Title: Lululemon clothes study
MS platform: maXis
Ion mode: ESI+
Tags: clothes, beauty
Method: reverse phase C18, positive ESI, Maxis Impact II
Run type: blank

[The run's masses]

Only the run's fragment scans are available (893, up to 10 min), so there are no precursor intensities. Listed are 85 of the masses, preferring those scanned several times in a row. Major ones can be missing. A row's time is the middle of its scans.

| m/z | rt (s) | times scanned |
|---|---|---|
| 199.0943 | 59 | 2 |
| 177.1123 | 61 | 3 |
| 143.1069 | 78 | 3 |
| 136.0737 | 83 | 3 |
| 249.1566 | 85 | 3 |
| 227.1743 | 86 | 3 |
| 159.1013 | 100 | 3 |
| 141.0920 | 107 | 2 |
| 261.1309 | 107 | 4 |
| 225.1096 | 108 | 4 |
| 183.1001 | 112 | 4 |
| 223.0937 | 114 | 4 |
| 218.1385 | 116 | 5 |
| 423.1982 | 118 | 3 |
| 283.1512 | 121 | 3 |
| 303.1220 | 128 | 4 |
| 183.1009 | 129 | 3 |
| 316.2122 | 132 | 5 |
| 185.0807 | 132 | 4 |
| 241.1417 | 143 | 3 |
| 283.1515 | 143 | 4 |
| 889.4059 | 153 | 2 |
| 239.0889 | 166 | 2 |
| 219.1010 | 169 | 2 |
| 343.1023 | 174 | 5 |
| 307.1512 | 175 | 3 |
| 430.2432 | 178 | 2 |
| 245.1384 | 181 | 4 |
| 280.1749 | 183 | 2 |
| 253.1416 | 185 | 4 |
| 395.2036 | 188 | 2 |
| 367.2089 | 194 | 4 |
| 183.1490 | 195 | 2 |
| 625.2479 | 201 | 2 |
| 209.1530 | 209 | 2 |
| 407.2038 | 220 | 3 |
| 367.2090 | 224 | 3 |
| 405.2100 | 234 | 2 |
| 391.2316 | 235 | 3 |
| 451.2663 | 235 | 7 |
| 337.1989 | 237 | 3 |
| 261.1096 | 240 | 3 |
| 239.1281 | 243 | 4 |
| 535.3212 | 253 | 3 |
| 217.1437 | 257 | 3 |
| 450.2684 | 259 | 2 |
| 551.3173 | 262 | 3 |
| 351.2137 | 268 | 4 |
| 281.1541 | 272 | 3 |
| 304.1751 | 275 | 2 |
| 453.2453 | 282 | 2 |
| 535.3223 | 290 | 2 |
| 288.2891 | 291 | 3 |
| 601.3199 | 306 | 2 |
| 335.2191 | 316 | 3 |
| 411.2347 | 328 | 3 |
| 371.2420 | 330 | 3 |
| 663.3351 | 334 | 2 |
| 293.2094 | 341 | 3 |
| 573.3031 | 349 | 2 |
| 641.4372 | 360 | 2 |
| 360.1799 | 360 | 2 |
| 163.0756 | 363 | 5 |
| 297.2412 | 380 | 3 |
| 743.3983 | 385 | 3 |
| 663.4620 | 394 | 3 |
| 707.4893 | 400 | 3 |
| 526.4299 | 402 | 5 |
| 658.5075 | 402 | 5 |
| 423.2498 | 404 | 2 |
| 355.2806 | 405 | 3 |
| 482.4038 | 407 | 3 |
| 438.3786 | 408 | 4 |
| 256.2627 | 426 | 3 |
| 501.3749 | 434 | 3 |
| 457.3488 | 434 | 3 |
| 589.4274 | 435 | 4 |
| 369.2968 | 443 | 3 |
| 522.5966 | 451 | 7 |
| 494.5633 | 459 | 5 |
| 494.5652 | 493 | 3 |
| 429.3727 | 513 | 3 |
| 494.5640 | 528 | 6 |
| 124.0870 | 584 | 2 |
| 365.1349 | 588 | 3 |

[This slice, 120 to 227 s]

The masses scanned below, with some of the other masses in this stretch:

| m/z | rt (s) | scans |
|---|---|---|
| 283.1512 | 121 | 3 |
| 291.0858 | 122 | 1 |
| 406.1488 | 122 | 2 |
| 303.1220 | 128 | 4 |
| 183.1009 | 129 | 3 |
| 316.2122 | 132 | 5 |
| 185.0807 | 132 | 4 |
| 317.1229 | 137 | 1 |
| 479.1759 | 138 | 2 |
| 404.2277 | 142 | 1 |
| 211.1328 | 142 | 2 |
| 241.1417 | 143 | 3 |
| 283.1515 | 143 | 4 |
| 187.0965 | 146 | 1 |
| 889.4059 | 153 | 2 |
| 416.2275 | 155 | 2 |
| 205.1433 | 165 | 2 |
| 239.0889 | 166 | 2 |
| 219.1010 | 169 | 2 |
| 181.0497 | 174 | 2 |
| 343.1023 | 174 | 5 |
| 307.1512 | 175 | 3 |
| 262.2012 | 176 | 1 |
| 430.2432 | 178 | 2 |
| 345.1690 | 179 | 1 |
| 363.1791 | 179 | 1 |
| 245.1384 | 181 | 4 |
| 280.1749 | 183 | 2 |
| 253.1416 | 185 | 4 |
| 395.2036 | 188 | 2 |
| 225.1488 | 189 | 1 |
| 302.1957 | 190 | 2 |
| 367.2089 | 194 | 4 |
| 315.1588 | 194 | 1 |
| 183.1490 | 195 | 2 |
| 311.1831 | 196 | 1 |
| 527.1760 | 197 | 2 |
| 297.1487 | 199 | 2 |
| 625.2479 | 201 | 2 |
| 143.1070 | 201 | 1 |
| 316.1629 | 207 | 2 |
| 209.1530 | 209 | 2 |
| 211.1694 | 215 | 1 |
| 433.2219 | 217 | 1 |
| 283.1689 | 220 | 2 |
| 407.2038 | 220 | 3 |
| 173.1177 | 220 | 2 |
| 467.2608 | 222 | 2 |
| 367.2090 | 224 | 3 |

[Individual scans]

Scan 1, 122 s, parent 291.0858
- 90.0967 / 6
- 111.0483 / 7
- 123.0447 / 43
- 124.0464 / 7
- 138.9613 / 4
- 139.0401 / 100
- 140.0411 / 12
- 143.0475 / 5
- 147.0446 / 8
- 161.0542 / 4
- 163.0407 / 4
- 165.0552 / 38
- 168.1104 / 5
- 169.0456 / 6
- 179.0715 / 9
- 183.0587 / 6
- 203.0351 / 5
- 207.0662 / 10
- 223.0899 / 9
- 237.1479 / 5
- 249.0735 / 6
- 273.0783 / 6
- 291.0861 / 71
[M+H]+ of C15H14O6. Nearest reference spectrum epicatechin, Oc1cc(O)c2c(c1)OC(c1ccc(O)c(O)c1)C(O)C2; the fit is partial, so an isomer is as likely. The isomer 3`,4,4`,5,7-Pentahydroxyflavan (Oc1cc(O)c2c(c1)OC(c1ccc(O)c(O)c1)CC2O) fits about as well. Class: Phenylpropanoids and polyketides > Flavonoids.
Peak formulas, by exact mass: 123.0447 C7H7O2+ | 139.0401 C7H7O3+ | 143.0475 C10H7O+ | 147.0446 C9H7O2+ | 163.0407 C9H7O3+ | 165.0552 C9H9O3+ | 179.0715 C10H11O3+ | 207.0662 C11H11O4+ (C4H4O2 lost) | 249.0735 C13H13O5+ (C2H2O lost) | 273.0783 C15H13O5+ (H2O lost) | 291.0861 precursor

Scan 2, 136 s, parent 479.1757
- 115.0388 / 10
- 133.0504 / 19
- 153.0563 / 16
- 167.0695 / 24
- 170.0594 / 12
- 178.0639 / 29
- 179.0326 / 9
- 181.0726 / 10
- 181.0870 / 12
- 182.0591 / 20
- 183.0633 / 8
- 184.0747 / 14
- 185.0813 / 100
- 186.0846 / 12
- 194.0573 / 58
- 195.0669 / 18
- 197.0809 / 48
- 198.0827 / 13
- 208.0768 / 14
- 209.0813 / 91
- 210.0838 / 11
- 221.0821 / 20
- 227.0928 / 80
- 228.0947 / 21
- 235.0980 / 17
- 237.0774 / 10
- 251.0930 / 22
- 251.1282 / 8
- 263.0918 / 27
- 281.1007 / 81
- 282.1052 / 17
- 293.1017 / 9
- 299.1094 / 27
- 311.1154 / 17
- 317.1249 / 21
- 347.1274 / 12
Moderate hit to Kelampayoside A, COc1cc(OC2OC(COC3OCC(O)(CO)C3O)C(O)C(O)C2O)cc(OC)c1OC; C20H30O13 as [M+H]+. The formula is firmer than the structure. Ambiguous: 2-[(3,4,5-trihydroxyoxan-2-yl)oxymethyl]-6-(3,4,5-trimethoxyphenoxy)oxane-3,4,5-triol (COc1cc(OC2OC(COC3OCC(O)C(O)C3O)C(O)C(O)C2O)cc(OC)c1OC) fits too. Belongs to Organic oxygen compounds > Organooxygen compounds.
Peak formulas, by exact mass: 115.0388 C5H7O3+ | 133.0504 C5H9O4+ | 153.0563 C8H9O3+ | 167.0695 C9H11O3+ | 181.0870 C10H13O3+ | 185.0813 C9H13O4+ | 195.0669 C10H11O4+ | 197.0809 C10H13O4+ | 209.0813 C11H13O4+ | 221.0821 C12H13O4+ | 227.0928 C11H15O5+ | 251.0930 C13H15O5+ | 263.0918 C14H15O5+ | 281.1007 C14H17O6+ | 299.1094 C14H19O7+ | 311.1154 C15H19O7+

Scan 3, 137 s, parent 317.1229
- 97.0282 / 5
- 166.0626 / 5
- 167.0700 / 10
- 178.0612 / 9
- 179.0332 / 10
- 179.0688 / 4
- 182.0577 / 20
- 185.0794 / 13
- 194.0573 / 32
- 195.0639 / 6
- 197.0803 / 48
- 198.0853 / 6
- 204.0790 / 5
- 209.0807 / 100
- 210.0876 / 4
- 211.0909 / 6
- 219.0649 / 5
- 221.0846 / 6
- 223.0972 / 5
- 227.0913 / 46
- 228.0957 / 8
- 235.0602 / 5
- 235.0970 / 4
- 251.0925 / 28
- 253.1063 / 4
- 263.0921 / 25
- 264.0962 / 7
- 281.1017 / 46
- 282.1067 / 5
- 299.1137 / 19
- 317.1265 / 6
Ion formula C14H21O8+; adduct and structure open. Possibly formed in the source.
Peak formulas, by exact mass: 97.0282 C5H5O2+ | 167.0700 C9H11O3+ | 179.0688 C10H11O3+ | 185.0794 C9H13O4+ | 195.0639 C10H11O4+ | 197.0803 C10H13O4+ | 209.0807 C11H13O4+ | 219.0649 C12H11O4+ | 223.0972 C12H15O4+ (C2H6O4 lost) | 227.0913 C11H15O5+ (C3H6O3 lost) | 235.0602 C12H11O5+ | 235.0970 C13H15O4+ | 251.0925 C13H15O5+ | 253.1063 C13H17O5+ (CH2O2 + H2O lost) | 263.0921 C14H15O5+ (3 H2O lost) | 281.1017 C14H17O6+ (2 H2O lost) | 299.1137 C14H19O7+ (H2O lost) | 317.1265 precursor

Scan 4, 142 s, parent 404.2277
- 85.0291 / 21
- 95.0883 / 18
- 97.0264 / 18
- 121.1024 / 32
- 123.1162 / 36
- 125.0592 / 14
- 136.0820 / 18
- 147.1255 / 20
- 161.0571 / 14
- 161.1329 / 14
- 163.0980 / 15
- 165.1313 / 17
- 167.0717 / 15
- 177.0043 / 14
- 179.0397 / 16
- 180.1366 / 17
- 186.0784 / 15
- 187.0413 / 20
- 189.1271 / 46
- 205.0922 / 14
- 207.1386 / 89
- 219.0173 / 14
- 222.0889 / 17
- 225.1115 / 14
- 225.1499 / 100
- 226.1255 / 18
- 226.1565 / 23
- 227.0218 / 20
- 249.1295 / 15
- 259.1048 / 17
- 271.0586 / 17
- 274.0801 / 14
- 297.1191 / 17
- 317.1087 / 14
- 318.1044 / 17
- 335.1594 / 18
Ion formula C19H34NO8+; adduct and structure open.
Peak formulas, by exact mass: 85.0291 C4H5O2+ | 121.1024 C9H13+ | 123.1162 C9H15+ | 125.0592 C7H9O2+ | 161.1329 C12H17+ | 163.0980 C7H15O4+ | 167.0717 C9H11O3+ | 177.0043 C5H5O7+ | 180.1366 C11H18NO+ | 186.0784 C8H12NO4+ | 189.1271 C13H17O+ | 207.1386 C13H19O2+ | 225.1115 C12H17O4+ | 225.1499 C13H21O3+

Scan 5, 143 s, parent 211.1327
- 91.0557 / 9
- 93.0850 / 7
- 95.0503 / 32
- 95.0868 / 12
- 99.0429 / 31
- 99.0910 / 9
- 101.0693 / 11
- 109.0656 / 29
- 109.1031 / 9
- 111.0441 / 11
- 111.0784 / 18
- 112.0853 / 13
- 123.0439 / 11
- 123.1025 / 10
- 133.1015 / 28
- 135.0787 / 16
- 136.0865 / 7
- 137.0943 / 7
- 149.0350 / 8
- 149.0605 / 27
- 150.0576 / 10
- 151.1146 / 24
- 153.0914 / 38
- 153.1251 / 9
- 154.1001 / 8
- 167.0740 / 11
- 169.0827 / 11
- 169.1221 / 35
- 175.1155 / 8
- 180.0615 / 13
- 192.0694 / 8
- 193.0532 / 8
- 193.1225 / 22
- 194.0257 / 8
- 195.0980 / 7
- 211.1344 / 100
Ion formula C12H19O3+; adduct and structure open.
Peak formulas, by exact mass: 91.0557 C7H7+ | 95.0503 C6H7O+ | 95.0868 C7H11+ | 99.0429 C5H7O2+ | 109.0656 C7H9O+ | 109.1031 C8H13+ | 111.0441 C6H7O2+ | 123.0439 C7H7O2+ (C5H12O lost) | 133.1015 C10H13+ (C2H6O3 lost) | 135.0787 C9H11O+ (C3H8O2 lost) | 137.0943 C9H13O+ (C3H6O2 lost) | 149.0605 C9H9O2+ | 153.0914 C9H13O2+ (C3H6O lost) | 169.1221 C10H17O2+ (C2H2O lost) | 193.1225 C12H17O2+ (H2O lost) | 211.1344 precursor

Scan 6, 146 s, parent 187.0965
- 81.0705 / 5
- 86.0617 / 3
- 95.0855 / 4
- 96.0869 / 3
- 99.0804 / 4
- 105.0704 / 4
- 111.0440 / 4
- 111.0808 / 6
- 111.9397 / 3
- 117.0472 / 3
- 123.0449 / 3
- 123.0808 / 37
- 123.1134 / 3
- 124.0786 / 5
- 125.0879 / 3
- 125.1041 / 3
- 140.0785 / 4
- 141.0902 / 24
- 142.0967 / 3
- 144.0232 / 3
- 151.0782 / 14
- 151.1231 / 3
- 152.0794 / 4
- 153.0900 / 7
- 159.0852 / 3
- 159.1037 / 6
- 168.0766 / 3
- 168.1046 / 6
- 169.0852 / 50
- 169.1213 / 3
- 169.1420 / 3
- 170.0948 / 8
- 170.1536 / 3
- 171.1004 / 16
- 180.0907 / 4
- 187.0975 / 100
Ion formula C9H15O4+; adduct and structure open.
Peak formulas, by exact mass: 81.0705 C6H9+ | 95.0855 C7H11+ (C2H4O4 lost) | 99.0804 C6H11O+ (C3H4O3 lost) | 105.0704 C8H9+ | 111.0440 C6H7O2+ (C3H8O2 lost) | 111.0808 C7H11O+ (C2H4O3 lost) | 123.0449 C7H7O2+ | 123.0808 C8H11O+ (CH2O2 + H2O lost) | 141.0902 C8H13O2+ (CH2O2 lost) | 169.0852 C9H13O3+ (H2O lost) | 187.0975 precursor

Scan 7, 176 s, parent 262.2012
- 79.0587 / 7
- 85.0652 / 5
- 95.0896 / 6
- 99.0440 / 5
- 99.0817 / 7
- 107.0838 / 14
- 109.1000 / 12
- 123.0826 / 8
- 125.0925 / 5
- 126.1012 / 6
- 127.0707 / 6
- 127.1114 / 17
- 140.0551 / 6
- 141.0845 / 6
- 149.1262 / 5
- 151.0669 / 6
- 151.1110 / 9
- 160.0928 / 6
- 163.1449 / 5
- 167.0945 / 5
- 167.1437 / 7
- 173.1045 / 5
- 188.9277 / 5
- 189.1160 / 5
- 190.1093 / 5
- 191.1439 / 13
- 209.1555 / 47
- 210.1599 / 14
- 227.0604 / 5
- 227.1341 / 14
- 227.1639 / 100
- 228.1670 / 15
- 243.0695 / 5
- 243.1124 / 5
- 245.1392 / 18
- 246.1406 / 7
C13H28NO4+; most likely C13H24O4 as [M+NH4]+. No structure assigned.
Peak formulas, by exact mass: 85.0652 C5H9O+ | 99.0440 C5H7O2+ | 99.0817 C6H11O+ | 107.0838 C8H11+ | 109.1000 C8H13+ | 127.1114 C8H15O+ | 151.1110 C10H15O+ | 167.1437 C11H19O+ | 190.1093 C8H16NO4+ (C5H12 lost) | 191.1439 C13H19O+ | 209.1555 C13H21O2+ (2 H2O + NH3 lost) | 227.1639 C13H23O3+ (H2O + NH3 lost)

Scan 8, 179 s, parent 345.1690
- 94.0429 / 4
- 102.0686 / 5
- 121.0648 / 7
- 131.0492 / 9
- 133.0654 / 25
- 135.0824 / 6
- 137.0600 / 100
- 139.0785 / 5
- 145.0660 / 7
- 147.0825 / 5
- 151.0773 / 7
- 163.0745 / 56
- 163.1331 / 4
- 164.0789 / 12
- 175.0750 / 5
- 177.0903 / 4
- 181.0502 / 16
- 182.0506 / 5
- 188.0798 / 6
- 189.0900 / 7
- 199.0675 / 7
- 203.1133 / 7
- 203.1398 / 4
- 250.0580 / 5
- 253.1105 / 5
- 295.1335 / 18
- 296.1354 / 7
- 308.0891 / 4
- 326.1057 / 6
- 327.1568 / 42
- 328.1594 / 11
Ion formula C20H25O5+; adduct and structure open. Class: Dibenzylbutane lignans.
Peak formulas, by exact mass: 121.0648 C8H9O+ | 131.0492 C9H7O+ | 133.0654 C9H9O+ | 135.0824 C9H11O+ | 137.0600 C8H9O2+ | 145.0660 C10H9O+ | 151.0773 C9H11O2+ | 163.0745 C10H11O2+ | 163.1331 C8H19O3+ | 175.0750 C11H11O2+ | 177.0903 C11H13O2+ | 181.0502 C9H9O4+ | 189.0900 C12H13O2+ | 295.1335 C19H19O3+ | 327.1568 C20H23O4+ (H2O lost)

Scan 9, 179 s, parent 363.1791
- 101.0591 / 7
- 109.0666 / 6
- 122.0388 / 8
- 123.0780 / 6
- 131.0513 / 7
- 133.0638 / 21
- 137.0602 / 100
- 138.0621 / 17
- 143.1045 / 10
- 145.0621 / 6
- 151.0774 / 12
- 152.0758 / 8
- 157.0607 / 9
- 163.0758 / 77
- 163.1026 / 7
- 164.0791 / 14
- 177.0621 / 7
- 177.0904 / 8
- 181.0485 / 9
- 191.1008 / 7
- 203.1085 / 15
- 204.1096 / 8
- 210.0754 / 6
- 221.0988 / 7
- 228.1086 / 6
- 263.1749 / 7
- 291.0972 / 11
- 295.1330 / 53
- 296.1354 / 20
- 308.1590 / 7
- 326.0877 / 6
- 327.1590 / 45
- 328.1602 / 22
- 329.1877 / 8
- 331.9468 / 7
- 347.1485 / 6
[M+H]+ of C20H26O6, probably Secoisolariciresinol, COc1cc(CC(CO)C(CO)Cc2ccc(O)c(OC)c2)ccc1O. Class: Dibenzylbutane lignans.
Peak formulas, by exact mass: 101.0591 C5H9O2+ | 109.0666 C7H9O+ | 133.0638 C9H9O+ | 137.0602 C8H9O2+ (piece *Cc1ccc(O)c(OC)c1) | 163.0758 C10H11O2+ | 177.0904 C11H13O2+ | 181.0485 C9H9O4+ | 203.1085 C13H15O2+ | 295.1330 C19H19O3+ | 327.1590 C20H23O4+ (2 H2O lost) | 347.1485 C19H23O6+ (CH4 lost)
Chance of each structure for C20H26O6 [M+H]+: Secoisolariciresinol, COc1cc(CC(CO)C(CO)Cc2ccc(O)c(OC)c2)ccc1O: 0.85 | none of these: 0.15

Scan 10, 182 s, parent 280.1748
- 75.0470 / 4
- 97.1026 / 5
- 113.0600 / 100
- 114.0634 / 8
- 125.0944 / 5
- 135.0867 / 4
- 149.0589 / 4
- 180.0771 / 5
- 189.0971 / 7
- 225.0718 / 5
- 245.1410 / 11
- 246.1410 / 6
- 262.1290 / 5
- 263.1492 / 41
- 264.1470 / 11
C12H26NO6+; most likely C12H22O6 as [M+NH4]+. No structure assigned.
Peak formulas, by exact mass: 97.1026 C7H13+ | 113.0600 C6H9O2+ | 125.0944 C8H13O+ | 149.0589 C9H9O2+ | 245.1410 C12H21O5+ (H2O + NH3 lost) | 263.1492 C12H23O6+ (NH3 lost) | 264.1470 C11H22NO6+ (CH4 lost)
Chance of each structure for C12H22O6 [M+NH4]+: C=C(C)C(=O)OCCOCCOCCOCCO: 0.15 | CC=CC(=O)OCCOCCOCCOCCO: 0.08 | O=C(OCCOCCOCCOCCO)C1CC1 (in silico): 0.05 | CC(=O)CCCC(=O)OCCOCCOCCO (in silico): 0.03 | none of these: 0.69

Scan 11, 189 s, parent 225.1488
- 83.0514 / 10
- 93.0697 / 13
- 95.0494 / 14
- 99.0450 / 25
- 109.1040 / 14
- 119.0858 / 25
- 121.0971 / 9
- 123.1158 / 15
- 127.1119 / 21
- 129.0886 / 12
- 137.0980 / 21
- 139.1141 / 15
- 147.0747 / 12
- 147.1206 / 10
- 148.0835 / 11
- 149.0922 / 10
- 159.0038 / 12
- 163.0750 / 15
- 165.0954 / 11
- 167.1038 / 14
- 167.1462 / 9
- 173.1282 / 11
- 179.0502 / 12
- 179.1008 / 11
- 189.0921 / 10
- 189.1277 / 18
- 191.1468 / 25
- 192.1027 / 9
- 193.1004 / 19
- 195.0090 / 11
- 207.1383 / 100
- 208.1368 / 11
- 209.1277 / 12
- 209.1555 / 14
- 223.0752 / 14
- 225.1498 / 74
Ion formula C13H21O3+; adduct and structure open.
Peak formulas, by exact mass: 93.0697 C7H9+ | 95.0494 C6H7O+ | 99.0450 C5H7O2+ | 119.0858 C9H11+ | 123.1158 C9H15+ | 127.1119 C8H15O+ (C5H6O2 lost) | 137.0980 C9H13O+ (C4H8O2 lost) | 163.0750 C10H11O2+ | 189.1277 C13H17O+ (2 H2O lost) | 207.1383 C13H19O2+ (H2O lost) | 225.1498 precursor

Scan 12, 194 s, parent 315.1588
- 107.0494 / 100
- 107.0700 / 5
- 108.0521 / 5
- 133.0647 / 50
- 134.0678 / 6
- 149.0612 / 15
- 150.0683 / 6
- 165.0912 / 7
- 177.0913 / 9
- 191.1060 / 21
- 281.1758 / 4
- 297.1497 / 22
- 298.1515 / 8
Ion formula C19H23O4+; adduct and structure open. Class: Diarylheptanoids.
Peak formulas, by exact mass: 107.0494 C7H7O+ | 107.0700 C4H11O3+ | 133.0647 C9H9O+ | 149.0612 C9H9O2+ | 165.0912 C10H13O2+ | 177.0913 C11H13O2+ | 191.1060 C12H15O2+ | 297.1497 C19H21O3+ (H2O lost)

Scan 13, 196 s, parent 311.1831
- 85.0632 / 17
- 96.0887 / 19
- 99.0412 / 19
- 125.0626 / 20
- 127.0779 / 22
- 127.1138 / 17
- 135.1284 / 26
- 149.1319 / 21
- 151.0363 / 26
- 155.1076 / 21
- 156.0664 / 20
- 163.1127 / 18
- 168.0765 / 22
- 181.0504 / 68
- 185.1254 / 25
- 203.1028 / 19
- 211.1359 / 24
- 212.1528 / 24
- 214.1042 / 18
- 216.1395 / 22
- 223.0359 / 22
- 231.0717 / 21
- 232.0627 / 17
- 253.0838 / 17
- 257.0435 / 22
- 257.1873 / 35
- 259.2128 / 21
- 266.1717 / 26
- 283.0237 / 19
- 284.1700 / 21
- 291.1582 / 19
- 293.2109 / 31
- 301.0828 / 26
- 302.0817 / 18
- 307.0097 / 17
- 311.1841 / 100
Ion formula probably C17H27O5+. This spectrum alone may not be enough to confirm it. Much of the strong signal is not assigned to this ion.

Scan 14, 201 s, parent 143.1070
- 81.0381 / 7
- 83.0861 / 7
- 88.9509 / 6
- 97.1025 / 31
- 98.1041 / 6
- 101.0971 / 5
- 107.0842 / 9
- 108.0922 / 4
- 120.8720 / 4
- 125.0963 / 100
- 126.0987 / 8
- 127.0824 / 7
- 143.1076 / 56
C8H15O2+; most likely C8H14O2 as [M+H]+. No structure assigned. Class: Lactones.
Peak formulas, by exact mass: 83.0861 C6H11+ (C2H4O2 lost) | 97.1025 C7H13+ (CH2O2 lost) | 101.0971 C6H13O+ (C2H2O lost) | 107.0842 C8H11+ (2 H2O lost) | 125.0963 C8H13O+ (H2O lost) | 143.1076 precursor
Chance of each structure for C8H14O2 [M+H]+: CCCC1CCCC(=O)O1: 0.21 | gamma-Octanolactone, CCCCC1CCC(=O)O1: 0.12 | none of these: 0.67

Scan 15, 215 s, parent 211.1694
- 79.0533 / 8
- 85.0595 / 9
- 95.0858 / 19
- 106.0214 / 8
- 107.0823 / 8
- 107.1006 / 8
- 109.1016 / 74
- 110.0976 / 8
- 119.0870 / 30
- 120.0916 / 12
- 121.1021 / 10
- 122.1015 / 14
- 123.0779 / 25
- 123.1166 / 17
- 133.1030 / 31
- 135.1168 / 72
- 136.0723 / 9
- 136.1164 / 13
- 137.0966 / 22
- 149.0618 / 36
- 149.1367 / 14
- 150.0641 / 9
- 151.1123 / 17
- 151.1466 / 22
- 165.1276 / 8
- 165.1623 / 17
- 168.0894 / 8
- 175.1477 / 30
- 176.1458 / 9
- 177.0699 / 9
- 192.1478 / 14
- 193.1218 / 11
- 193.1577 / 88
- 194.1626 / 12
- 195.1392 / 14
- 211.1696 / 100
Ion formula C13H23O2+; adduct and structure open.
Peak formulas, by exact mass: 79.0533 C6H7+ | 95.0858 C7H11+ | 109.1016 C8H13+ | 121.1021 C9H13+ (C4H10O2 lost) | 123.1166 C9H15+ (C4H8O2 lost) | 133.1030 C10H13+ | 135.1168 C10H15+ (C3H8O2 lost) | 137.0966 C9H13O+ (C4H10O lost) | 151.1123 C10H15O+ (C3H8O lost) | 151.1466 C11H19+ (C2H4O2 lost) | 165.1276 C11H17O+ (C2H6O lost) | 165.1623 C12H21+ (CH2O2 lost) | 175.1477 C13H19+ (2 H2O lost) | 193.1577 C13H21O+ (H2O lost) | 195.1392 C12H19O2+ (CH4 lost) | 211.1696 precursor

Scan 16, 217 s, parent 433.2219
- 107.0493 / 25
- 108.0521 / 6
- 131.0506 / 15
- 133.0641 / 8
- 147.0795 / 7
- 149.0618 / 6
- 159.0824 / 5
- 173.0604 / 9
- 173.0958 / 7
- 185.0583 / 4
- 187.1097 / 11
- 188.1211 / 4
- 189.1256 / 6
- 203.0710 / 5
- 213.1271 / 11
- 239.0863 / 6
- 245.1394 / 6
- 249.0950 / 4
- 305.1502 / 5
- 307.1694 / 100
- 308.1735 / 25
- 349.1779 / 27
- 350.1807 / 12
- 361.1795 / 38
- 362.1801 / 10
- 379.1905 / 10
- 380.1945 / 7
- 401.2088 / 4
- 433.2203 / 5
C24H33O7+; most likely C24H32O7 as [M+H]+. No structure assigned.
Peak formulas, by exact mass: 107.0493 C7H7O+ | 131.0506 C9H7O+ | 133.0641 C9H9O+ | 147.0795 C10H11O+ | 159.0824 C11H11O+ | 173.0604 C11H9O2+ | 173.0958 C12H13O+ | 185.0583 C12H9O2+ | 187.1097 C13H15O+ | 189.1256 C13H17O+ | 203.0710 C12H11O3+ | 213.1271 C15H17O+ | 245.1394 C12H21O5+ | 249.0950 C10H17O7+ | 305.1502 C21H21O2+ | 307.1694 C21H23O2+ | 349.1779 C23H25O3+ | 361.1795 C24H25O3+ | 379.1905 C24H27O4+ (3 H2O lost) | 433.2203 precursor

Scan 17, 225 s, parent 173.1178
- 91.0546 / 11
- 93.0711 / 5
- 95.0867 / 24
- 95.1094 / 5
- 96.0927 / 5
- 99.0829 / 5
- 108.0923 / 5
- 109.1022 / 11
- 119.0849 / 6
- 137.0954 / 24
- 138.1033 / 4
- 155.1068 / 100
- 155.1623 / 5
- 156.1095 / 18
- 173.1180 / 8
C9H17O3+; most likely C9H16O3 as [M+H]+. No structure assigned.
Peak formulas, by exact mass: 91.0546 C7H7+ | 93.0711 C7H9+ | 95.0867 C7H11+ (C2H6O3 lost) | 109.1022 C8H13+ (CH2O2 + H2O lost) | 119.0849 C9H11+ (3 H2O lost) | 137.0954 C9H13O+ (2 H2O lost) | 155.1068 C9H15O2+ (H2O lost) | 173.1180 precursor
Chance of each structure for C9H16O3 [M+H]+: 4-oxononanoic acid, CCCCCC(=O)CCC(=O)O: 0.20 | 6-(2-hydroxybutyl)oxan-2-one, CCC(O)CC1CCCC(=O)O1: 0.06 | none of these: 0.74

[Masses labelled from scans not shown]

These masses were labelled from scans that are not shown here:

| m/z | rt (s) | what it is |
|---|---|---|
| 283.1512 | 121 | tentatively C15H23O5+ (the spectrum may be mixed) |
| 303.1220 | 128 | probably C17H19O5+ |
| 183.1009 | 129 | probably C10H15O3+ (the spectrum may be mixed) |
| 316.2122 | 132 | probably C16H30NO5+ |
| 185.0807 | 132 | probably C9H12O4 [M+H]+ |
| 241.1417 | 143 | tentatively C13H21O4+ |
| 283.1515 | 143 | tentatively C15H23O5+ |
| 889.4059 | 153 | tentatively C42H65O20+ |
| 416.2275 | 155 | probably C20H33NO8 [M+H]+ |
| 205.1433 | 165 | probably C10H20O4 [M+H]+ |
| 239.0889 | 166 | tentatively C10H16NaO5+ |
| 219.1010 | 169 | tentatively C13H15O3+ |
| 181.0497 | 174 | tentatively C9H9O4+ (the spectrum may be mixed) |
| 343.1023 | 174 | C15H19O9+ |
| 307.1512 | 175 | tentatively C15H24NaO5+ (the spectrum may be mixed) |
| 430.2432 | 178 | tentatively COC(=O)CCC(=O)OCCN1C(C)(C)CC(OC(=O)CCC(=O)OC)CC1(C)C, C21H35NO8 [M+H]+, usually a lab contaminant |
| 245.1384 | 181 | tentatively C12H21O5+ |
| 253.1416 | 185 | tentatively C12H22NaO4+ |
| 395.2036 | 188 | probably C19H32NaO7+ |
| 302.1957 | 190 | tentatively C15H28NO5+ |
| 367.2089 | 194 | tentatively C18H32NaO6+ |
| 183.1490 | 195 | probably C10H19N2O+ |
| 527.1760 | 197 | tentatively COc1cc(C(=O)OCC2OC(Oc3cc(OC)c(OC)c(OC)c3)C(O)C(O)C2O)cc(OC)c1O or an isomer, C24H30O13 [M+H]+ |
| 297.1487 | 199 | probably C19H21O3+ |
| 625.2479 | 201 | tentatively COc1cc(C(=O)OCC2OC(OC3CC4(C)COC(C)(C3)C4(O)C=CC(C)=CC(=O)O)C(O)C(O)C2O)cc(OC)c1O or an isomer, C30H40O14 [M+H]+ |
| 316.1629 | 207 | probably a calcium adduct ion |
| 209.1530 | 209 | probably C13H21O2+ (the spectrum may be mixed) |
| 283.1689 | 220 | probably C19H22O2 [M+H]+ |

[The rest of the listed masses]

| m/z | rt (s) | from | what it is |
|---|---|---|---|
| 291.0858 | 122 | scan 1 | tentatively epicatechin or an isomer, C15H14O6 [M+H]+ |
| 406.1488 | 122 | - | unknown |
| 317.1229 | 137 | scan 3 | C14H21O8+ |
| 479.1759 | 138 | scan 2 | tentatively Kelampayoside A or an isomer, C20H30O13 [M+H]+ |
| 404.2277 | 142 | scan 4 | C19H34NO8+ |
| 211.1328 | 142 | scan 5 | C12H19O3+ |
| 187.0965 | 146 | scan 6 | C9H15O4+ |
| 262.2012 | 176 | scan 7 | probably C13H24O4 [M+NH4]+ |
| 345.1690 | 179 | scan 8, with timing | probably [M+H-H2O]+ of the molecule that gives 363.1791 (likely Secoisolariciresinol) |
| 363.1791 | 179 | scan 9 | likely Secoisolariciresinol, C20H26O6 [M+H]+ |
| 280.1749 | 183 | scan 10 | probably C12H22O6 [M+NH4]+ |
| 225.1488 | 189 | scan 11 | C13H21O3+ |
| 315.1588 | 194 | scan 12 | C19H23O4+ |
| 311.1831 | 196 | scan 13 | tentatively C17H27O5+ (the spectrum may be mixed) |
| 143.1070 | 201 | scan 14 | probably C8H14O2 [M+H]+ |
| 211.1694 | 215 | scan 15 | C13H23O2+ |
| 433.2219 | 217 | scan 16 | probably C24H32O7 [M+H]+ |
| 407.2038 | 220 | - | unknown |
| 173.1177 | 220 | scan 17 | probably C9H16O3 [M+H]+ |
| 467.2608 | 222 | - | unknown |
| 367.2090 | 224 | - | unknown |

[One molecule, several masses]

- At 179 s, 2 masses probably come from one molecule, likely Secoisolariciresinol (C20H26O6): 363.1791 [M+H]+ and 345.1690 [M+H-H2O]+.